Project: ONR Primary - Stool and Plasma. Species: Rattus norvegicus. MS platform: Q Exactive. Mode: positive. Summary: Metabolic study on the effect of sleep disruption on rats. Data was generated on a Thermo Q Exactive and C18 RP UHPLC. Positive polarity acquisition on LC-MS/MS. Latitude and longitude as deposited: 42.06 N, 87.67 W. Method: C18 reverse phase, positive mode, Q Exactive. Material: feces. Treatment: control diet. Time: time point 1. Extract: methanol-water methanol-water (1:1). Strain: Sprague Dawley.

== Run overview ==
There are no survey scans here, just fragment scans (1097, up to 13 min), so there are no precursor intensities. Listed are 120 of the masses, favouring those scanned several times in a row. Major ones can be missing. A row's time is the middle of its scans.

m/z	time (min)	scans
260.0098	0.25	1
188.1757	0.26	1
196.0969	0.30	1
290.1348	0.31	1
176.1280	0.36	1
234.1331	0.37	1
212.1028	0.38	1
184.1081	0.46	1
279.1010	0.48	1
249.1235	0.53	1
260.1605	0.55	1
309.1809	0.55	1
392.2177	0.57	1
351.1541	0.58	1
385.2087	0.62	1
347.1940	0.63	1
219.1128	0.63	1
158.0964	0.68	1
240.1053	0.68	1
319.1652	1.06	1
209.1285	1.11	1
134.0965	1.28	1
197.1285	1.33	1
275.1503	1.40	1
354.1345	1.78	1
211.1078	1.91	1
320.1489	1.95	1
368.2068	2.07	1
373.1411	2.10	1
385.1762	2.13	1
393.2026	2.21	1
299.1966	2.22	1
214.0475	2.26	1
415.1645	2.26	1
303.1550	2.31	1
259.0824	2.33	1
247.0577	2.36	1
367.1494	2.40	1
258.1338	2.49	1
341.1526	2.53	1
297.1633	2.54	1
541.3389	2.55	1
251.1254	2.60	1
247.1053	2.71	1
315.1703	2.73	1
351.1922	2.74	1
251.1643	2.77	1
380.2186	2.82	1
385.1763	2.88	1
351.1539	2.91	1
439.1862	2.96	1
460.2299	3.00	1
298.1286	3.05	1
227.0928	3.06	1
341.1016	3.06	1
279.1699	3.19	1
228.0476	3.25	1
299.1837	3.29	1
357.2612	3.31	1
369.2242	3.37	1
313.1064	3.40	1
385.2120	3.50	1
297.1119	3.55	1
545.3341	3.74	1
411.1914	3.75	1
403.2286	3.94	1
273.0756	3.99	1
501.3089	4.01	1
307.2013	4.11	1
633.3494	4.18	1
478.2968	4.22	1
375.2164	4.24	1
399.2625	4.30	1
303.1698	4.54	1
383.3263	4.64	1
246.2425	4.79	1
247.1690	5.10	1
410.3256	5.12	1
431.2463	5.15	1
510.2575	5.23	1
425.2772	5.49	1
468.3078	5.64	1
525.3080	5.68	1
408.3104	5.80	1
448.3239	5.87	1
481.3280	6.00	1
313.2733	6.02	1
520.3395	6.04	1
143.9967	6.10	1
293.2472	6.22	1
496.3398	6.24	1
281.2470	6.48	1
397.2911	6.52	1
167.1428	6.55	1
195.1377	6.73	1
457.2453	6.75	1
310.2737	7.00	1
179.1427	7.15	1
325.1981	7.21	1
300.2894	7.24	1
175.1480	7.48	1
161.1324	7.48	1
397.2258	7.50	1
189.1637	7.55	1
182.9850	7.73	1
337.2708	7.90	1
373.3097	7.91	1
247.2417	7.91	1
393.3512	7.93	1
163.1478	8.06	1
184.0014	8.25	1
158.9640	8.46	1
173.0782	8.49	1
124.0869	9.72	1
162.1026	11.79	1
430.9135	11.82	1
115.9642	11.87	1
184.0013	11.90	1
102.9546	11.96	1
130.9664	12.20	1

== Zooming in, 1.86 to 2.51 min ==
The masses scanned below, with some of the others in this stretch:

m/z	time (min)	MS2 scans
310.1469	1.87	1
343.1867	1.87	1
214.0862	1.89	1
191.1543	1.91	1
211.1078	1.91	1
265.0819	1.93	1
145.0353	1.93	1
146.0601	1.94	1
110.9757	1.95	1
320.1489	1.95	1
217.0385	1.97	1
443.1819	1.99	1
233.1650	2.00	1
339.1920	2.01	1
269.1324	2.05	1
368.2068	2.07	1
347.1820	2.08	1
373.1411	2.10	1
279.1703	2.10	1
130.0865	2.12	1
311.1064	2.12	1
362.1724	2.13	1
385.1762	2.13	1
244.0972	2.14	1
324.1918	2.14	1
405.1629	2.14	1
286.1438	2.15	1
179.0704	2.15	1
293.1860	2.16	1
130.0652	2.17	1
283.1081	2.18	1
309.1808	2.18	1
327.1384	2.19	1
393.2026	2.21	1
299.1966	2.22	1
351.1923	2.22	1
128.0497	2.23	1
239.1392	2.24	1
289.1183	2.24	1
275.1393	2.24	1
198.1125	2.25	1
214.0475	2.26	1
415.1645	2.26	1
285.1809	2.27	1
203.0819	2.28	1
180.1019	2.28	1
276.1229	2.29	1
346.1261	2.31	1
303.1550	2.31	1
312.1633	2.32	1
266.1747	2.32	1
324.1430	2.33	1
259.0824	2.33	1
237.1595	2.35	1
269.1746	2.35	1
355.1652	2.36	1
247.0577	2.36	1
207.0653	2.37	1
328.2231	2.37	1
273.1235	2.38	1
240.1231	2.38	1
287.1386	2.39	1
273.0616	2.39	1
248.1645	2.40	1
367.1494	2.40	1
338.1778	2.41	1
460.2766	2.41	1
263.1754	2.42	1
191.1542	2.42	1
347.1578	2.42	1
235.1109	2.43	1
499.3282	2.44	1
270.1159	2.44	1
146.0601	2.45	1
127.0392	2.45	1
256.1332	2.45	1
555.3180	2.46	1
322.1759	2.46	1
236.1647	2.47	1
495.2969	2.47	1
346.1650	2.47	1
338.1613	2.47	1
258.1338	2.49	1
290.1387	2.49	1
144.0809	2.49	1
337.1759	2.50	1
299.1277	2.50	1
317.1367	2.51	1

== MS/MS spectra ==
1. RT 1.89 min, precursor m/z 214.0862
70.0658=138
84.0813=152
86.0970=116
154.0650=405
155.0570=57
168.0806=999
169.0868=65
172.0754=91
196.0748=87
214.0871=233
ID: Ion C13H12NO2+, likely [M+H]+ of C13H11NO2; structure open. Estimated probability 0.71.

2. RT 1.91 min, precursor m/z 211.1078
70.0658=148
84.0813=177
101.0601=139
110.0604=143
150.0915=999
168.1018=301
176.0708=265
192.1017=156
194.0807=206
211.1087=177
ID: Ion formula C10H15N2O3+; adduct and structure open. Estimated probability 1.00.

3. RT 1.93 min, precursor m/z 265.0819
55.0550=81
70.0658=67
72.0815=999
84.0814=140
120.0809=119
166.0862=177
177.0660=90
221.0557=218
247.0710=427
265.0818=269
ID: C12H13N2O5+ fits the precursor's mass; [M+H]+ of C12H12N2O5. Structure not assigned.

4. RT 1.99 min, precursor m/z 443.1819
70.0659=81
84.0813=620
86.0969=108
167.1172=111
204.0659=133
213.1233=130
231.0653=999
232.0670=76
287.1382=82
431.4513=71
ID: Small ions: 86.0969 C5H12N+, 84.0813 C5H10N+, 70.0659 C4H8N+. Possible markers: 84.0813 (lysine or pipecolate immonium). No formula scored well. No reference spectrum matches.

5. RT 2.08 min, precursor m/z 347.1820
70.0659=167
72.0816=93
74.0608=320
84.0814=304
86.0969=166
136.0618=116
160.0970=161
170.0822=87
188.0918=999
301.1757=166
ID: Small ions: 160.0970 C7H14NO3+, 86.0969 C5H12N+, 84.0814 C5H10N+, 74.0608 C3H8NO+, 70.0659 C4H8N+. Possible markers: 86.0969 (leucine or isoleucine immonium), 84.0814 (lysine or pipecolate immonium), 70.0659 (proline immonium). Tentative formulas, best first: C15H27N2O7+ 0.44. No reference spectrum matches.

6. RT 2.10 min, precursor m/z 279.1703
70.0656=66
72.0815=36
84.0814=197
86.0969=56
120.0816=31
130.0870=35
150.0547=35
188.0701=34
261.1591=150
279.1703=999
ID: Best ion formula, uncertain: C15H23N2O3+. Estimated probability 0.53.

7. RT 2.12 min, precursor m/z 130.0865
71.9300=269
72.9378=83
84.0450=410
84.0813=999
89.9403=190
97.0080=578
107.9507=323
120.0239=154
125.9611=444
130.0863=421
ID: Neutral losses: CH2O2 to 84.0813, C2H6O to 84.0450. Ion C6H12NO2+, likely [M+H]+ of C6H11NO2; structure open.

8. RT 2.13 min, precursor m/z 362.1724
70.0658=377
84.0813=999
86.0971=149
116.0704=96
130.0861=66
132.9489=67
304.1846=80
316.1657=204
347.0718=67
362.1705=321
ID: Small ions: 116.0704 C5H10NO2+, 86.0971 C5H12N+, 84.0813 C5H10N+, 70.0658 C4H8N+. Possible markers: 84.0813 (lysine or pipecolate immonium), 70.0658 (proline immonium). No formula scored well. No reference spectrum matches.

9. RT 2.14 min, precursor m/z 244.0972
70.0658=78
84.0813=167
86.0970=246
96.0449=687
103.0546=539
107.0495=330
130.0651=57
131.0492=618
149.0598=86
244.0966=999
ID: Ion formula C14H14NO3+; adduct and structure open. Estimated probability 0.94.

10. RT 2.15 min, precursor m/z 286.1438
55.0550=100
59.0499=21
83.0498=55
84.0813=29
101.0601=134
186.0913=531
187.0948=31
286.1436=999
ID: Ion formula C17H20NO3+; adduct and structure open. Estimated probability 1.00.

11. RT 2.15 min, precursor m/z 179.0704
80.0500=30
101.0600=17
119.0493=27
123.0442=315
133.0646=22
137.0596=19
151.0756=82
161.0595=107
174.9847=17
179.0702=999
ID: Ion C10H11O3+, likely [M+H]+ of C10H10O3; structure open. Estimated probability 0.92.
Candidates for C10H10O3 [M+H]+, with the chance of each:
- 5,6-dihydroxy-2-methyl-2,3-dihydroinden-1-one, CC1Cc2cc(O)c(O)cc2C1=O, p=17%
- 3-(3,4-dihydroxyphenyl)-2-methylprop-2-enal, CC(C=O)=Cc1ccc(O)c(O)c1, p=4%
- 6,7-dihydroxy-3,4-dihydro-2H-naphthalen-1-one, O=C1CCCc2cc(O)c(O)cc21, p=3%
- something else, p=76%

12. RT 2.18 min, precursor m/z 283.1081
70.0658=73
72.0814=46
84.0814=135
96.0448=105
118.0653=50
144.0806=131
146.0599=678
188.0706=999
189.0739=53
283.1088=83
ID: Ion formula C16H15N2O3+; adduct and structure open. This scan alone may not settle the call. Estimated probability 0.90.
Candidates for C16H15N2O3 [M]+, with the chance of each:
- O=C(O)C(Cc1c[nH]c2ccccc12)[n+]1cccc(O)c1 (in silico), p=18%
- something else, p=82%

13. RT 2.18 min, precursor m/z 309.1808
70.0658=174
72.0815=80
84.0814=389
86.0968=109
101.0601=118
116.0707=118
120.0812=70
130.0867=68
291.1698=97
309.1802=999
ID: Best ion formula, uncertain: C16H25N2O4+. Estimated probability 0.67.

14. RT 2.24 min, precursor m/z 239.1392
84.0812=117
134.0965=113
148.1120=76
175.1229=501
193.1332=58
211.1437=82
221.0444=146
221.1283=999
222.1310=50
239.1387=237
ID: Ion C12H19N2O3+, likely [M+H]+ of C12H18N2O3; structure open. Estimated probability 0.72.

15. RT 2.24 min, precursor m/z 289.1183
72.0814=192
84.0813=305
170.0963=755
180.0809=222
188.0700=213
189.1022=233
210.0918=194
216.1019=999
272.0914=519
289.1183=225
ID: Ion C15H17N2O4+, likely [M+H]+ of C15H16N2O4; structure open. Estimated probability 0.90.
Candidates for C15H16N2O4 [M+H]+, with the chance of each:
- O=C(O)CCC1NC(C(=O)O)Cc2c1[nH]c1ccccc21, p=27%
- something else, p=73%

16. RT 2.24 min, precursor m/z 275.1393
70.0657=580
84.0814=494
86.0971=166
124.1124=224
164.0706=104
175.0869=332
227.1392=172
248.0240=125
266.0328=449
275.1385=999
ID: Best ion formula, uncertain: C15H19N2O3+. This scan alone may not settle the call. Estimated probability 0.71.

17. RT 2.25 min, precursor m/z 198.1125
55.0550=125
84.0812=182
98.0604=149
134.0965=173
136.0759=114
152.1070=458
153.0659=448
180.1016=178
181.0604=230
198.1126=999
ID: Ion formula C10H16NO3+; adduct and structure open. Estimated probability 0.98.

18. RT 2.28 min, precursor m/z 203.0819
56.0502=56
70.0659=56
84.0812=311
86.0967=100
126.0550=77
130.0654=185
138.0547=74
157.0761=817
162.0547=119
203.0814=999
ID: Ion formula C11H11N2O2+; adduct and structure open. Estimated probability 0.99.

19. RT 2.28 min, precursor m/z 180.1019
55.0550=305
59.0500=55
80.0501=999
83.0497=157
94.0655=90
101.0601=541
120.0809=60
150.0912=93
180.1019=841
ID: Ion formula C10H14NO2+; adduct and structure open. May be an in-source fragment. Estimated probability 1.00.

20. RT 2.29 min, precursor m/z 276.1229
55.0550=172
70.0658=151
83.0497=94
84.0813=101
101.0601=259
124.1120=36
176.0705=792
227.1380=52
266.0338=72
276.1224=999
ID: Ion formula C15H18NO4+; adduct and structure open. Estimated probability 0.99.

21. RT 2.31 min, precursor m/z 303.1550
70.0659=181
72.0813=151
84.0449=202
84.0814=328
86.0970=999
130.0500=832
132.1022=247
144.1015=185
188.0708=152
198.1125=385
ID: Ion C13H23N2O6+, likely [M+H]+ of C13H22N2O6; structure open. Estimated probability 0.93.
Candidates for C13H22N2O6 [M+H]+, with the chance of each:
- CCC(C)C(NC(=O)CCC(NC(C)=O)C(=O)O)C(=O)O (in silico), p=8%
- CC(=O)NC(CCC(=O)NC(CC(C)C)C(=O)O)C(=O)O (in silico), p=5%
- something else, p=87%

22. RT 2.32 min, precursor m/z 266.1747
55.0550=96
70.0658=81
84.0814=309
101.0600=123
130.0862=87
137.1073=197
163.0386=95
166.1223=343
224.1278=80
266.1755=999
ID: Ion formula C15H24NO3+; adduct and structure open. Estimated probability 0.96.

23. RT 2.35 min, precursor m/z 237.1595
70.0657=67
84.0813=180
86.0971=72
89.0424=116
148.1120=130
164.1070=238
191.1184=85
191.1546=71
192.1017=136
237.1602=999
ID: Ion formula C13H21N2O2+; adduct and structure open. Estimated probability 0.96.

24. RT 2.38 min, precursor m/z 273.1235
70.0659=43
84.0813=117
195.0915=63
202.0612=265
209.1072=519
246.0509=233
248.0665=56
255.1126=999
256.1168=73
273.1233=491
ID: Ion C15H17N2O3+, likely [M+H]+ of C15H16N2O3; structure open. Estimated probability 0.77. Class: Carboxylic acids and derivatives.

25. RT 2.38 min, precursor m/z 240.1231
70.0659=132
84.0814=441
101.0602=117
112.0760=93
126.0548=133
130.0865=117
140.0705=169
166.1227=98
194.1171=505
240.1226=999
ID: Ion formula C12H18NO4+; adduct and structure open. Estimated probability 1.00.

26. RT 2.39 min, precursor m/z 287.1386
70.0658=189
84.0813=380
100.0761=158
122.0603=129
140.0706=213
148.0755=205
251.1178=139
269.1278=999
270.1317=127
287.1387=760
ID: Level 4: C16H19N2O3+.

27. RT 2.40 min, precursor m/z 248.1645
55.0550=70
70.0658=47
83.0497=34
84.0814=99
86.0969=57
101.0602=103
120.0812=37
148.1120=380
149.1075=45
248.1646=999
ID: Ion formula C15H22NO2+; adduct and structure open. Estimated probability 1.00.

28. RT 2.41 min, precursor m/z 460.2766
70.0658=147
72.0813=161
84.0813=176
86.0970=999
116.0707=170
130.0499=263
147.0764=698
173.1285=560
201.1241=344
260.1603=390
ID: Ion C20H38N5O7+, likely [M+H]+ of C20H37N5O7; structure open. Estimated probability 0.96.

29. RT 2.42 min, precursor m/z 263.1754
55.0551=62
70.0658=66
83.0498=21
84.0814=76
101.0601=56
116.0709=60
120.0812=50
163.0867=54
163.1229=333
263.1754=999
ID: Ion formula C15H23N2O2+; adduct and structure open. Estimated probability 0.96.
Candidates, with the chance of each:
- CN1CCCC1c1ccc[n+](CCCCC(=O)O)c1 as [M]+ (in silico), p=10%
- 5-hydroxy-1-(4-phenylpiperazin-1-yl)pentan-1-one, O=C(CCCCO)N1CCN(c2ccccc2)CC1 as [M+H]+, p=5%
- O=C(CCCCO)N1CCCCC1c1cccnc1 as [M+H]+ (in silico), p=3%
- something else, p=82%

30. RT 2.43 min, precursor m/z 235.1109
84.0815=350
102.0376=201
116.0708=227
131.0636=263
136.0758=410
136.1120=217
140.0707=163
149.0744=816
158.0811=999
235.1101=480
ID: Ion C9H19N2O3S+, likely [M+H]+ of C9H18N2O3S; structure open. Estimated probability 0.94.

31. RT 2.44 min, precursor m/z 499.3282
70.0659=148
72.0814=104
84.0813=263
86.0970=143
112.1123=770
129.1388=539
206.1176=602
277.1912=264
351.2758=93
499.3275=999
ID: [M+H]+ of C28H42N4O4; a weak lead is O=C(CCc1ccccc1O)NCCCNCCCCNCCCNC(=O)CCc1ccccc1O or something close to it. Estimated probability 0.51.
Candidates for C28H42N4O4 [M+H]+, with the chance of each:
- O=C(CCc1ccccc1O)NCCCNCCCCNCCCNC(=O)CCc1ccccc1O, p=17%
- NCCCNCCCCN(CCCNC(=O)CCc1ccc(O)cc1)C(=O)CCc1ccc(O)cc1 (in silico), p=7%
- O=C(CCc1ccc(O)cc1)NCCCNCCCCNCCCNC(=O)CCc1ccc(O)cc1, p=4%
- something else, p=72%

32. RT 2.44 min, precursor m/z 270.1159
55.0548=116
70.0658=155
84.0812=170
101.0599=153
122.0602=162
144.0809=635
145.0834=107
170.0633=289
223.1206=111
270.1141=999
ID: Small ions: 122.0602 C7H8NO+, 101.0599 C5H9O2+, 84.0812 C5H10N+, 70.0658 C4H8N+, 55.0548 C4H7+. Possible markers: 84.0812 (lysine or pipecolate immonium), 70.0658 (proline immonium). Tentative formulas, best first: C13H20NO3S+ 0.70. The first would be C13H19NO3S as [M+H]+. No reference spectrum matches.

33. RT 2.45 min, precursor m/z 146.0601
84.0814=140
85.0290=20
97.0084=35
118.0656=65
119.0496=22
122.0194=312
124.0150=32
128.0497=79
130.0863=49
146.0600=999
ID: Neutral losses: H2O to 128.0497, CO to 118.0656. Ion formula C9H8NO+; adduct and structure open. This scan alone may not settle the call.

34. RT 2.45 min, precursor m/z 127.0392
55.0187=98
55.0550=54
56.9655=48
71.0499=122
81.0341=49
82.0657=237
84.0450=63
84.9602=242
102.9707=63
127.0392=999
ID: Neutral losses: CH2O2 to 81.0341. Small ions: 81.0341 C5H5O+, 71.0499 C4H7O+. No formula scored well. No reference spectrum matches.

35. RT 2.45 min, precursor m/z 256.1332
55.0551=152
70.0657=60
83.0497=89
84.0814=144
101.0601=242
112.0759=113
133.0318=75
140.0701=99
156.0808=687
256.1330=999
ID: Ion C16H18NO2+, likely [M]+ of C16H18NO2; structure open. Estimated probability 0.90.
Candidates for C16H18NO2 [M]+, with the chance of each:
- O=C(O)CCCC[n+]1ccc(-c2ccccc2)cc1 (in silico), p=18%
- O=C(O)CCCC[n+]1cccc(-c2ccccc2)c1 (in silico), p=3%
- something else, p=79%

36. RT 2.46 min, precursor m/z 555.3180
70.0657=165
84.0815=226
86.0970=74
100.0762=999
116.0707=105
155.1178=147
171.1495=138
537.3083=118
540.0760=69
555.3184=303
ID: Neutral losses: H2O to 537.3083. Small ions: 171.1495 C9H19N2O+, 116.0707 C5H10NO2+, 100.0762 C5H10NO+, 84.0815 C5H10N+, 70.0657 C4H8N+. Possible markers: 84.0815 (lysine or pipecolate immonium), 70.0657 (proline immonium). Tentative formulas, best first: C30H43N4O6+ 0.15; C33H44N2NaO4+ 0.13. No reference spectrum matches.

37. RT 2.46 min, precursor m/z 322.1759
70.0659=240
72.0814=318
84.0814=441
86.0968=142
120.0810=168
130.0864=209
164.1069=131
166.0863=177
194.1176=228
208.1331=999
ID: Ion C16H24N3O4+, likely [M+H]+ of C16H23N3O4; structure open. Estimated probability 0.98.
Candidates for C16H23N3O4 [M+H]+, with the chance of each:
- Val-Gly-Phe, CC(C)C(N)C(=O)NCC(=O)NC(Cc1ccccc1)C(=O)O, p=18%
- something else, p=82%

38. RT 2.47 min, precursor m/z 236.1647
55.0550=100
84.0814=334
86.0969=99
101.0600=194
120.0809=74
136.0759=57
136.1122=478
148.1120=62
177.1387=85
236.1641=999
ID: Ion formula C14H22NO2+; adduct and structure open. Estimated probability 0.99.

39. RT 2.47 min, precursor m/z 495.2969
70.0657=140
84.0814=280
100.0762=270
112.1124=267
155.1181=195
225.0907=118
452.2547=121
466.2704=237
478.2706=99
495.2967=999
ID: Ion C28H39N4O4+, likely [M+H]+ of C28H38N4O4; structure open. Estimated probability 0.95. Class: Macrolactams.
Candidates for C28H38N4O4 [M+H]+, with the chance of each:
- O=C1CC2NCCCNCCCCN(CCCN1)C(=O)CCc1ccc(O)c(c1)Oc1ccc2cc1 (in silico), p=17%
- O=C1CC2NCCCNCCCCN(CCCN1)C(=O)C(Cc1ccc(O)cc1)c1cc2ccc1O (in silico), p=3%
- something else, p=80%

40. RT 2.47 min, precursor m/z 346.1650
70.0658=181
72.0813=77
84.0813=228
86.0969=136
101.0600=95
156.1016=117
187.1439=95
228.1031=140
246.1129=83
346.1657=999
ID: Small ions: 101.0600 C5H9O2+, 86.0969 C5H12N+, 84.0813 C5H10N+, 72.0813 C4H10N+, 70.0658 C4H8N+. Possible markers: 86.0969 (leucine or isoleucine immonium), 84.0813 (lysine or pipecolate immonium), 70.0658 (proline immonium). No formula scored well. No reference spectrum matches.

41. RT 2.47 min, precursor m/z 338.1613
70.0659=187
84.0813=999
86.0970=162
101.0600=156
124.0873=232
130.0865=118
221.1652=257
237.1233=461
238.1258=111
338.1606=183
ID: Small ions: 124.0873 C6H10N3+, 101.0600 C5H9O2+, 86.0970 C5H12N+, 84.0813 C5H10N+, 70.0659 C4H8N+. Possible markers: 86.0970 (leucine or isoleucine immonium), 84.0813 (lysine or pipecolate immonium), 70.0659 (proline immonium). Tentative formulas, best first: C18H20N5O2+ 0.18. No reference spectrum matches.

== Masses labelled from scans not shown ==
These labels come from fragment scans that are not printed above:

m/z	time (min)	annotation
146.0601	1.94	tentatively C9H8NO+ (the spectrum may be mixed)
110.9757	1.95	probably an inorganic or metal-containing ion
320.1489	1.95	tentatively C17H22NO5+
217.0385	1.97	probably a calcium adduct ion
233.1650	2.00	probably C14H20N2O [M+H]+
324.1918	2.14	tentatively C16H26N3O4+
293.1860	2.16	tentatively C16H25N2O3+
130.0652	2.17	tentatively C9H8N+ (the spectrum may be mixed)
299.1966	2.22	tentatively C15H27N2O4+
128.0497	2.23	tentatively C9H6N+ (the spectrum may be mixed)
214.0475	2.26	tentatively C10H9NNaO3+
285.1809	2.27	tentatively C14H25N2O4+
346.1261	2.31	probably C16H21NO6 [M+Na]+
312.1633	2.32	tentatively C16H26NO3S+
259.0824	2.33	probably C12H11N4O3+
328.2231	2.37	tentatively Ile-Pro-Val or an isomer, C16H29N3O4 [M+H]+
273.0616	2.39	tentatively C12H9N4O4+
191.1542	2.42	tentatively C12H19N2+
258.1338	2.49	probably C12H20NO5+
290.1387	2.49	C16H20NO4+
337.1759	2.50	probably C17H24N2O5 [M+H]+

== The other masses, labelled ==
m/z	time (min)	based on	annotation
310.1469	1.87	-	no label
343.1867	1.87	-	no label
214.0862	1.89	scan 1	probably C13H11NO2 [M+H]+
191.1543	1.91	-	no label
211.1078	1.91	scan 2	C10H15N2O3+
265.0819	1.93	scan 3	probably C12H12N2O5 [M+H]+
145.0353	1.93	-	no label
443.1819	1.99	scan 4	no label
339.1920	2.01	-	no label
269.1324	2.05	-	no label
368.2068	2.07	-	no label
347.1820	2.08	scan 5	no label
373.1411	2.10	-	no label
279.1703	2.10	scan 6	tentatively C15H23N2O3+
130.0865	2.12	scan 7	probably C6H11NO2 [M+H]+
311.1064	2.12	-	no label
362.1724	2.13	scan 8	no label
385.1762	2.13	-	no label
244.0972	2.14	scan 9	C14H14NO3+
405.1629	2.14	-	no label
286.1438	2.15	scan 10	C17H20NO3+
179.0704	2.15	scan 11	probably C10H10O3 [M+H]+
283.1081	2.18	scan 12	probably C16H15N2O3+
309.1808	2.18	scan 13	tentatively C16H25N2O4+
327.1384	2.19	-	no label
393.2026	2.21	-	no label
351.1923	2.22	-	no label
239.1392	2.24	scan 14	probably C12H18N2O3 [M+H]+
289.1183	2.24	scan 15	probably C15H16N2O4 [M+H]+
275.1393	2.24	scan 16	tentatively C15H19N2O3+
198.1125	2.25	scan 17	C10H16NO3+
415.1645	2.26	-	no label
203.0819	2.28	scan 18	C11H11N2O2+
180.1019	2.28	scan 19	C10H14NO2+
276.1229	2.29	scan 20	C15H18NO4+
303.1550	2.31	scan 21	probably C13H22N2O6 [M+H]+
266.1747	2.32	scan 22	C15H24NO3+
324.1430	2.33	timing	probably [M+H]+ of the molecule that gives 346.1261 (C16H21NO6)
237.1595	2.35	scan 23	C13H21N2O2+
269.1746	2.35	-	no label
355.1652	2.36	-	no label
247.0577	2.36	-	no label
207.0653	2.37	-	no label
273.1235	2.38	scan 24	probably C15H16N2O3 [M+H]+
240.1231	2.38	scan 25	C12H18NO4+
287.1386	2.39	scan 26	C16H19N2O3+
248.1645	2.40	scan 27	C15H22NO2+
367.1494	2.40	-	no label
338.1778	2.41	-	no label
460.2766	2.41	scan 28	probably C20H37N5O7 [M+H]+
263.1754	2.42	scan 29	C15H23N2O2+
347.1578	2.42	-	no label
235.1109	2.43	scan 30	probably C9H18N2O3S [M+H]+
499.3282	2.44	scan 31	tentatively O=C(CCc1ccccc1O)NCCCNCCCCNCCCNC(=O)CCc1ccccc1O or an isomer, C28H42N4O4 [M+H]+
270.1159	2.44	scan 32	no label
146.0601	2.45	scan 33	probably C9H8NO+
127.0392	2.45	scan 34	no label
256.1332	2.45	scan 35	probably C16H18NO2 [M]+
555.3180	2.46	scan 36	no label
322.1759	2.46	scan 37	probably C16H23N3O4 [M+H]+
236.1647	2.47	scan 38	C14H22NO2+
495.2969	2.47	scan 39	probably C28H38N4O4 [M+H]+
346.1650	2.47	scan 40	no label
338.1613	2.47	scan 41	no label
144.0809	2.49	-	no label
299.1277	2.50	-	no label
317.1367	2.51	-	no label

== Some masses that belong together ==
- At 2.31 min, 2 masses probably come from one molecule, C16H21NO6: 346.1261 [M+Na]+ and 324.1430 [M+H]+.